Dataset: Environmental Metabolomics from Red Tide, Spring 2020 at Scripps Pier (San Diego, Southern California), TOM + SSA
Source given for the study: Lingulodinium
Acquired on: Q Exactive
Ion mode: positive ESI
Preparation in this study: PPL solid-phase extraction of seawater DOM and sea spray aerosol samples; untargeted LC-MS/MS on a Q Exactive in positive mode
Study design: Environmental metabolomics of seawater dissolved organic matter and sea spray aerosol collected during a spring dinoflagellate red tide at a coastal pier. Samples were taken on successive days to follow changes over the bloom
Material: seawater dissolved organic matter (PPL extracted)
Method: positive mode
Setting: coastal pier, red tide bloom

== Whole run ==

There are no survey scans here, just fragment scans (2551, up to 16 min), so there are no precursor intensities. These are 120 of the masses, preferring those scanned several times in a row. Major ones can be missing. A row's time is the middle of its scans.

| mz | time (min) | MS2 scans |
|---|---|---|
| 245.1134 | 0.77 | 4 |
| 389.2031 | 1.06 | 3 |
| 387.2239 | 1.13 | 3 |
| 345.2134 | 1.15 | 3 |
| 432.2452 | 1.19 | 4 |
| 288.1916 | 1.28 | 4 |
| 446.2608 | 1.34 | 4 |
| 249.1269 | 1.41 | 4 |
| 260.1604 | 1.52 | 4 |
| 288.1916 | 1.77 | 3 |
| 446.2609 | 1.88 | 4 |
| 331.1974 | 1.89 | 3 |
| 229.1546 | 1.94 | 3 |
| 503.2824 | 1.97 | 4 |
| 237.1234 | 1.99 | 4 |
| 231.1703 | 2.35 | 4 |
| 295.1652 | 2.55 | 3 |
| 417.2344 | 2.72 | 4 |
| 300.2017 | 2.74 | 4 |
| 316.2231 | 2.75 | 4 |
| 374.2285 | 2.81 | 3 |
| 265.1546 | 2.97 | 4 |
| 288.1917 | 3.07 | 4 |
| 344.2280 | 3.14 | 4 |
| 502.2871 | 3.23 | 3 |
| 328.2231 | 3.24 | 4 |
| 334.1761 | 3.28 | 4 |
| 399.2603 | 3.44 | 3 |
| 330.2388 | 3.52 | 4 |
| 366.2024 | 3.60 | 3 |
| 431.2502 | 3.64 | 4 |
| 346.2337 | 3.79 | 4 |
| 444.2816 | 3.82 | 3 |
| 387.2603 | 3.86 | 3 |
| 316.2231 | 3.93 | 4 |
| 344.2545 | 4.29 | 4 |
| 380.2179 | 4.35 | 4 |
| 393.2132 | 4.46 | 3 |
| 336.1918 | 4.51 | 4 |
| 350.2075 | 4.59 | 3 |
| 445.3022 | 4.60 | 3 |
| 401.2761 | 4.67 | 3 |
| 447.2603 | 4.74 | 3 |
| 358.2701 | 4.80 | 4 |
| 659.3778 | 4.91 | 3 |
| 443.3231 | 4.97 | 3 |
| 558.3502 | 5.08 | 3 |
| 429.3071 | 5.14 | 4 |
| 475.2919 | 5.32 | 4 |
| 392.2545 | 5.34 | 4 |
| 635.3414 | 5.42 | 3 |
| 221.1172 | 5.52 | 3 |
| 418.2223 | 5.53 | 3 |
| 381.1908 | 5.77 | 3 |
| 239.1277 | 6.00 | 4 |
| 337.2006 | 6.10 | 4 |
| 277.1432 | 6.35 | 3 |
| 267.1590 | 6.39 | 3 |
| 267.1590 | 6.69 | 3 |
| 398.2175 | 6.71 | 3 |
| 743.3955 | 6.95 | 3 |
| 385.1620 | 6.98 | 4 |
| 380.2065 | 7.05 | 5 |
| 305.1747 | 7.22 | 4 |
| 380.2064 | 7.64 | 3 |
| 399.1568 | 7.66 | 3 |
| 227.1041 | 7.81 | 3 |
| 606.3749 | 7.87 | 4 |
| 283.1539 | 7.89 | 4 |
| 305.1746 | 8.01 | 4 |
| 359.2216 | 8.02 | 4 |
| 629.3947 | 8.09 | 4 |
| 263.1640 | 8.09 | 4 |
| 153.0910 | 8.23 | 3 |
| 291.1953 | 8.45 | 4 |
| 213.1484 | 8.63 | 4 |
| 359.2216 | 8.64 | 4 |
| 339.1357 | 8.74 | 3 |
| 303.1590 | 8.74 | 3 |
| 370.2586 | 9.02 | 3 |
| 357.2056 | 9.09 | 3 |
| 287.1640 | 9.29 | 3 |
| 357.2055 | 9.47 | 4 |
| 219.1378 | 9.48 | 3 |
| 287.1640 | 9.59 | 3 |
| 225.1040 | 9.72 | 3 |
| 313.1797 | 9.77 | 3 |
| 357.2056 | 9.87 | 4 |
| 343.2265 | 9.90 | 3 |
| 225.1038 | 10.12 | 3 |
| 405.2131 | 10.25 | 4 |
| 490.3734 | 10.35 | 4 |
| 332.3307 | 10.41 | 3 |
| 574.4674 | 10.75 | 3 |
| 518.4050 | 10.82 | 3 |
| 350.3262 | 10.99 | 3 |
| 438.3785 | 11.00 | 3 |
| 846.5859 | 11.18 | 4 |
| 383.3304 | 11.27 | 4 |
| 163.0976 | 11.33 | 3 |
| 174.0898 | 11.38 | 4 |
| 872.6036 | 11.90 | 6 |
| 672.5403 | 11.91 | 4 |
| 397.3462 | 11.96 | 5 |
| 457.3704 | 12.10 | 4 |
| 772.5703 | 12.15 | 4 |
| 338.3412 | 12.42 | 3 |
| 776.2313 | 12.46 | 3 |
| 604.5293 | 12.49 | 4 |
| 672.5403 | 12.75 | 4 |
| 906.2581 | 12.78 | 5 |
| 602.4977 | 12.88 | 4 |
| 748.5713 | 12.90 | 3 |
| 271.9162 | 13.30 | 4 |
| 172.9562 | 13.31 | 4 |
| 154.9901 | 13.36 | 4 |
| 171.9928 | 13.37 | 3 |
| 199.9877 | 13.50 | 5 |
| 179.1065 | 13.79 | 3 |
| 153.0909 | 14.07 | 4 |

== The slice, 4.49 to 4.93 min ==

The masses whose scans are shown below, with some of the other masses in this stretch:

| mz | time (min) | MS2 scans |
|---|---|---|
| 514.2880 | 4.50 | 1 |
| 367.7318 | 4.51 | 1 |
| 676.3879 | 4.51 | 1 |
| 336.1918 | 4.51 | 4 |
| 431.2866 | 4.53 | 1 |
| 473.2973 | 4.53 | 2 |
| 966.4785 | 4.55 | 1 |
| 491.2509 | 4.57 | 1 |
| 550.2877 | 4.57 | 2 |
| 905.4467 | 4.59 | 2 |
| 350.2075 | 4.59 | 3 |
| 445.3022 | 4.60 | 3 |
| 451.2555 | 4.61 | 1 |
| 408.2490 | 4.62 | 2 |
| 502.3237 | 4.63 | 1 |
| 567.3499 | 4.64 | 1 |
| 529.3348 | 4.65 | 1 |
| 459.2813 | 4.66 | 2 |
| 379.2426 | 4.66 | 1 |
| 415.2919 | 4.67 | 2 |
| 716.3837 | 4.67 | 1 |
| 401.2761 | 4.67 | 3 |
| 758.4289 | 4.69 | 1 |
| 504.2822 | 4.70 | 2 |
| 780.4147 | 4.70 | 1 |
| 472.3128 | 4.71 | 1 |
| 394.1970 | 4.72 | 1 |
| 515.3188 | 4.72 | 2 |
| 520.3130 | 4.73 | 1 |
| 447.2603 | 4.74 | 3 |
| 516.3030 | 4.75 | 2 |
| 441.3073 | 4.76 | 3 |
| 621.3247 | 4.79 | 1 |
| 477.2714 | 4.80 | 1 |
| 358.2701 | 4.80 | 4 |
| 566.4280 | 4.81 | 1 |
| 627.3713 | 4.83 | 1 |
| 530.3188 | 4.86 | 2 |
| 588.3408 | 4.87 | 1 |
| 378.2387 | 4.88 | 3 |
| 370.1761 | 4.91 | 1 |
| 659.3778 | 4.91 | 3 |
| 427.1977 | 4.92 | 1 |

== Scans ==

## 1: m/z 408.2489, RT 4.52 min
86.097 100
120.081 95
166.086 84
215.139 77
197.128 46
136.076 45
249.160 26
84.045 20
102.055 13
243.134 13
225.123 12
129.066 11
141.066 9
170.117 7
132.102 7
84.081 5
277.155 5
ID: [M+H]+ of C21H33N3O5; a weak lead is Tyr-Leu-Ile, CCC(C)C(NC(=O)C(CC(C)C)NC(=O)C(N)Cc1ccc(O)cc1)C(=O)O or something close to it.

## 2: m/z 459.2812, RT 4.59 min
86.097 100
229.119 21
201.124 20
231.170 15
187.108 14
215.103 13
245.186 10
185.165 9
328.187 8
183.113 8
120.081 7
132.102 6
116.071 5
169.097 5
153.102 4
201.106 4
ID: [M+H]+ of C21H38N4O7; a weak lead is CCC(C)C(N)C(=O)NC(CC(C)C)C(=O)NC(CC(=O)O)C(=O)NC(C(=O)O)C(C)C or something close to it. Likely class: Polypeptides.

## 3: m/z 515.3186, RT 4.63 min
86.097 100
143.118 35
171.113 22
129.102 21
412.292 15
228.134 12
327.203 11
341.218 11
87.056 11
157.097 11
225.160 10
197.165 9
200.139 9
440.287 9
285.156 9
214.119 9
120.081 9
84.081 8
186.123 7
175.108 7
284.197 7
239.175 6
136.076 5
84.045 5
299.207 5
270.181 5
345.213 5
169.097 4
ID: Small ions: 171.113 C8H15N2O2+, 143.118 C7H15N2O+, 129.102 C6H13N2O+, 87.056 C3H7N2O+, 86.097 C5H12N+. Possible markers: 86.097 (leucine or isoleucine immonium). Ranked ion formulas (unconfirmed): C23H43N6O7+, score 0.17.

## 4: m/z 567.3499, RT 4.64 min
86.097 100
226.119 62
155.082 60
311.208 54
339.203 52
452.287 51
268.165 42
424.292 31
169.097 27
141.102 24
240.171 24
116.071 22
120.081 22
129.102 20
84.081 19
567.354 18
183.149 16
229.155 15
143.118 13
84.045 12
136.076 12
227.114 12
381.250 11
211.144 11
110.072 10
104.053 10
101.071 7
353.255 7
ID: C27H47N6O7+; most likely C27H46N6O7 as [M+H]+. No structure assigned.

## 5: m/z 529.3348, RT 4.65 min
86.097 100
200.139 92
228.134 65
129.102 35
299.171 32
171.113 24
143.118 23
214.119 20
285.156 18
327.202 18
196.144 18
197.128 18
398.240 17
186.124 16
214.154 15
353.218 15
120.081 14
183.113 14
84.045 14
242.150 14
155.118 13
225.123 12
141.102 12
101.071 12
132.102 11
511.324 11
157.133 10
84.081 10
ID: Precursor loses H2O to 511.324. Tentative composition C24H45N6O7+. The call may need more than this one scan.

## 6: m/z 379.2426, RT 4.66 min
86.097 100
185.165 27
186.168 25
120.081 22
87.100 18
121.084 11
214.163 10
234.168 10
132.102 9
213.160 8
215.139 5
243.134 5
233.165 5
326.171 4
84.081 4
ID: C20H32N3O4+; most likely C20H31N3O4 as [M+H]+. No structure assigned. The selected precursor is its M+1 isotope peak.

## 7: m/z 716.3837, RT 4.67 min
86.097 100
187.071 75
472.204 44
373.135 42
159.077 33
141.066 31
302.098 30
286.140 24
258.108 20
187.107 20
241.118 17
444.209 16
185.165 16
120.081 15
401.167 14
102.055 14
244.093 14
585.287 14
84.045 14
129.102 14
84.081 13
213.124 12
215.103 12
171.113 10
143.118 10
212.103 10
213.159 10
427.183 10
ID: Small ions: 159.077 C6H11N2O3+, 141.066 C6H9N2O2+, 102.055 C4H8NO2+, 86.097 C5H12N+, 84.045 C4H6NO+. Possible markers: 86.097 (leucine or isoleucine immonium).

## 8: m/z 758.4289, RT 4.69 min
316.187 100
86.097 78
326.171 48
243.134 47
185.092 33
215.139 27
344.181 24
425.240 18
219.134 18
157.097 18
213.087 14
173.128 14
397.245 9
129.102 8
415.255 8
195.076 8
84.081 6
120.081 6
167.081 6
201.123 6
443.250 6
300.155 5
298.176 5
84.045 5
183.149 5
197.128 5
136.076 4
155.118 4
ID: C34H60N7O12+; most likely C34H59N7O12 as [M+H]+. No structure assigned. A better scan would help confirm this.

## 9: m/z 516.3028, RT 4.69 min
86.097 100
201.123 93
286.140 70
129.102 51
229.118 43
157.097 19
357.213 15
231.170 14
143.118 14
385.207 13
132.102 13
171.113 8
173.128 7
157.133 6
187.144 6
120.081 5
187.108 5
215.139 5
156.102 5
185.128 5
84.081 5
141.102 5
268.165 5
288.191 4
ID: C23H42N5O8+; most likely C23H41N5O8 as [M+H]+. No structure assigned.

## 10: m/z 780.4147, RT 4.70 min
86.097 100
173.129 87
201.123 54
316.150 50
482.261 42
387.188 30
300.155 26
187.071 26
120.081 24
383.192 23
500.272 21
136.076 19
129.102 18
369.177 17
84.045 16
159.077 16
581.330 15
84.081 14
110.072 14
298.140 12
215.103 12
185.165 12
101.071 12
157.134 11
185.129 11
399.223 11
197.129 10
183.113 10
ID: Tentative composition C34H59N7NaO12+. This ion alone may not settle the call.

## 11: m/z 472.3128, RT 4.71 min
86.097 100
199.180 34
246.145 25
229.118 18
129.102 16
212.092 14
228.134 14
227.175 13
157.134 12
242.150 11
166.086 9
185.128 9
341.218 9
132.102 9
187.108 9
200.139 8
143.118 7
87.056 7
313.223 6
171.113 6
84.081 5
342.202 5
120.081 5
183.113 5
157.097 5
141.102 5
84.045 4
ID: C22H42N5O6+; most likely C22H41N5O6 as [M+H]+. No structure assigned.

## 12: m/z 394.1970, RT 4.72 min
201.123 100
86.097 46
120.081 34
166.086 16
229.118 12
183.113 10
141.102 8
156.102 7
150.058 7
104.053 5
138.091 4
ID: [M+H]+ of C19H27N3O6; a weak lead is Asp-Ile-Phe, CCC(C)C(NC(=O)C(N)CC(=O)O)C(=O)NC(Cc1ccccc1)C(=O)O or something close to it. Likely class: Polypeptides.

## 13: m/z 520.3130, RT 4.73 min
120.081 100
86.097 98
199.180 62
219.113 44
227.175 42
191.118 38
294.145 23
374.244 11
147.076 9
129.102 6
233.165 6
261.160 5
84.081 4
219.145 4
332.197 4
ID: Fragments: 227.175 C12H23N2O2+, 219.113 C12H15N2O2+, 199.180 C11H23N2O+, 86.097 C5H12N+. C26H42N5O6+; most likely C26H41N5O6 as [M+H]+. No structure assigned.

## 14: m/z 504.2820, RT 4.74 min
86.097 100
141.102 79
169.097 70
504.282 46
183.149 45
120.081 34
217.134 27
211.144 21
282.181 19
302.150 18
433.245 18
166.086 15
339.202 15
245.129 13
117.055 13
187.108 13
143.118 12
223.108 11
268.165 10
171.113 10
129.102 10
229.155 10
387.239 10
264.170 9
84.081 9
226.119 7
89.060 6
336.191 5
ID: C25H38N5O6+; most likely C25H37N5O6 as [M+H]+. No structure assigned. A better scan would help confirm this.
Ranked candidates for C25H37N5O6 [M+H]+:
  14% CC(C)CC(N)C(=O)NC(CCC(N)=O)C(=O)NC(Cc1ccccc1)C(=O)N1CCCC1C(=O)O (in silico)
  86% none of these

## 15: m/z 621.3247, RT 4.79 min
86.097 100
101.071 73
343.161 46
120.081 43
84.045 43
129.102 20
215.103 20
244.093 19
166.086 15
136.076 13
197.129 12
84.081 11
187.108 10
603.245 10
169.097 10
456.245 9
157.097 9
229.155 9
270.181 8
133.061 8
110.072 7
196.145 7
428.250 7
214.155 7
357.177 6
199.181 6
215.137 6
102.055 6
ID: Small ions: 136.076 C8H10NO+, 129.102 C6H13N2O+, 101.071 C4H9N2O+, 86.097 C5H12N+, 84.045 C4H6NO+. Possible markers: 86.097 (leucine or isoleucine immonium), 84.045 (glutamate or glutamine fragment).

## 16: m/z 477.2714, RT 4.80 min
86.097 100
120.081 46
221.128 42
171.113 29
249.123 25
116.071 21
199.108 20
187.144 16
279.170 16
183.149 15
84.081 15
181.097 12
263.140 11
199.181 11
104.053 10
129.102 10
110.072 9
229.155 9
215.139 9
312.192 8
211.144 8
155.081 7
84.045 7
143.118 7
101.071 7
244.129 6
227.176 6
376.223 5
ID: Small ions: 171.113 C8H15N2O2+, 129.102 C6H13N2O+, 116.071 C5H10NO2+, 86.097 C5H12N+, 84.081 C5H10N+. Possible markers: 86.097 (leucine or isoleucine immonium).

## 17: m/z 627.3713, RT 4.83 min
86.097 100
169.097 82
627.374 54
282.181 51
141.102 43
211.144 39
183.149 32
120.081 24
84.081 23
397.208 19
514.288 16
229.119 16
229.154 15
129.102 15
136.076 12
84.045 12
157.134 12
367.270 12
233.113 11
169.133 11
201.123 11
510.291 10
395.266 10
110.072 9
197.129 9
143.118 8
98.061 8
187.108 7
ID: Small ions: 169.097 C8H13N2O2+, 141.102 C7H13N2O+, 129.102 C6H13N2O+, 86.097 C5H12N+, 84.081 C5H10N+. Possible markers: 86.097 (leucine or isoleucine immonium), 84.081 (lysine or pipecolate immonium). Ranked ion formulas (unconfirmed): C29H51N6O9+, score 0.27.

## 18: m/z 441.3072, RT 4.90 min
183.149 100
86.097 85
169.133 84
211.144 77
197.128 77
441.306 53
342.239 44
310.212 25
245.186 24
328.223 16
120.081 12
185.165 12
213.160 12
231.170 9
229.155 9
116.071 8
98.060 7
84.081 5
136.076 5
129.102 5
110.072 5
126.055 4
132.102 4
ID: C22H41N4O5+; most likely C22H40N4O5 as [M+H]+. No structure assigned.

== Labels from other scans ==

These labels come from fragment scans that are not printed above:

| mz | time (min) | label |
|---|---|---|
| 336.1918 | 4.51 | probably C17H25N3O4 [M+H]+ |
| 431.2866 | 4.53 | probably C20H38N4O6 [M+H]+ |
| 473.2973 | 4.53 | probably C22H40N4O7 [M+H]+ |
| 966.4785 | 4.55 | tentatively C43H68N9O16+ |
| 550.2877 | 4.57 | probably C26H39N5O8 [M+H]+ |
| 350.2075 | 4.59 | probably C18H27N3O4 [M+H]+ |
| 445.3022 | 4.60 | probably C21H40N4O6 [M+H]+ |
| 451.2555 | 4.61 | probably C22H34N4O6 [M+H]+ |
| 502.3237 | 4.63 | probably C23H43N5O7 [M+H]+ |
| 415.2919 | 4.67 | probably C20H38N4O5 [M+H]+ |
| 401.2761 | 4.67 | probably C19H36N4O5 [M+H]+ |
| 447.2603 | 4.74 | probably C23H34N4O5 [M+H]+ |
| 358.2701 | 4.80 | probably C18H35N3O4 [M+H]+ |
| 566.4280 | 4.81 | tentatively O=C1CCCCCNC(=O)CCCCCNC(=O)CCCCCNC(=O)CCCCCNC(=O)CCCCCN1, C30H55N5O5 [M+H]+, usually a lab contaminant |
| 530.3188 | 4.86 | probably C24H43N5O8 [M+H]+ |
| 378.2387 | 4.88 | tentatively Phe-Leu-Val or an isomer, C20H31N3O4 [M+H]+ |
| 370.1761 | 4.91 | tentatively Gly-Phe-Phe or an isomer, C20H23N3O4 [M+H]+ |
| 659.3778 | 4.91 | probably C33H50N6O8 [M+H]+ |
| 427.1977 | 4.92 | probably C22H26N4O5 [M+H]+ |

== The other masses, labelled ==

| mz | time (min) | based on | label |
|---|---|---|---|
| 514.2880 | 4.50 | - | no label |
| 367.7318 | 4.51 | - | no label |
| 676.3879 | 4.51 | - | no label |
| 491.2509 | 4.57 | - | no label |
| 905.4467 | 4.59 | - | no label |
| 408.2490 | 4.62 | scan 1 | tentatively Tyr-Leu-Ile or an isomer, C21H33N3O5 [M+H]+ |
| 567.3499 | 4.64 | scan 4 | probably C27H46N6O7 [M+H]+ |
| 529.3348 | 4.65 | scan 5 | tentatively C24H45N6O7+ |
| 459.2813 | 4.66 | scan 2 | tentatively CCC(C)C(N)C(=O)NC(CC(C)C)C(=O)NC(CC(=O)O)C(=O)NC(C(=O)O)C(C)C or an isomer, C21H38N4O7 [M+H]+ |
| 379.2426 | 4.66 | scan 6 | perhaps an isotope peak of C20H32N3O4+ |
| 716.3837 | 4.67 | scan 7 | no label |
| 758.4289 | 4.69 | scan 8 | probably C34H59N7O12 [M+H]+ |
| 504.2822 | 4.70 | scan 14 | probably C25H37N5O6 [M+H]+ |
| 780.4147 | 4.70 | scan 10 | tentatively C34H59N7NaO12+ |
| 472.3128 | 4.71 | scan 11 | probably C22H41N5O6 [M+H]+ |
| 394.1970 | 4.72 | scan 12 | tentatively Asp-Ile-Phe or an isomer, C19H27N3O6 [M+H]+ |
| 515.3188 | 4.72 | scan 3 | no label |
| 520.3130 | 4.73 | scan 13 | probably C26H41N5O6 [M+H]+ |
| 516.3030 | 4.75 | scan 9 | probably C23H41N5O8 [M+H]+ |
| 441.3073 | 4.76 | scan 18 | probably C22H40N4O5 [M+H]+ |
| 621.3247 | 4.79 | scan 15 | no label |
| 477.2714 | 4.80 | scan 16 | no label |
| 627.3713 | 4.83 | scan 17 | no label |
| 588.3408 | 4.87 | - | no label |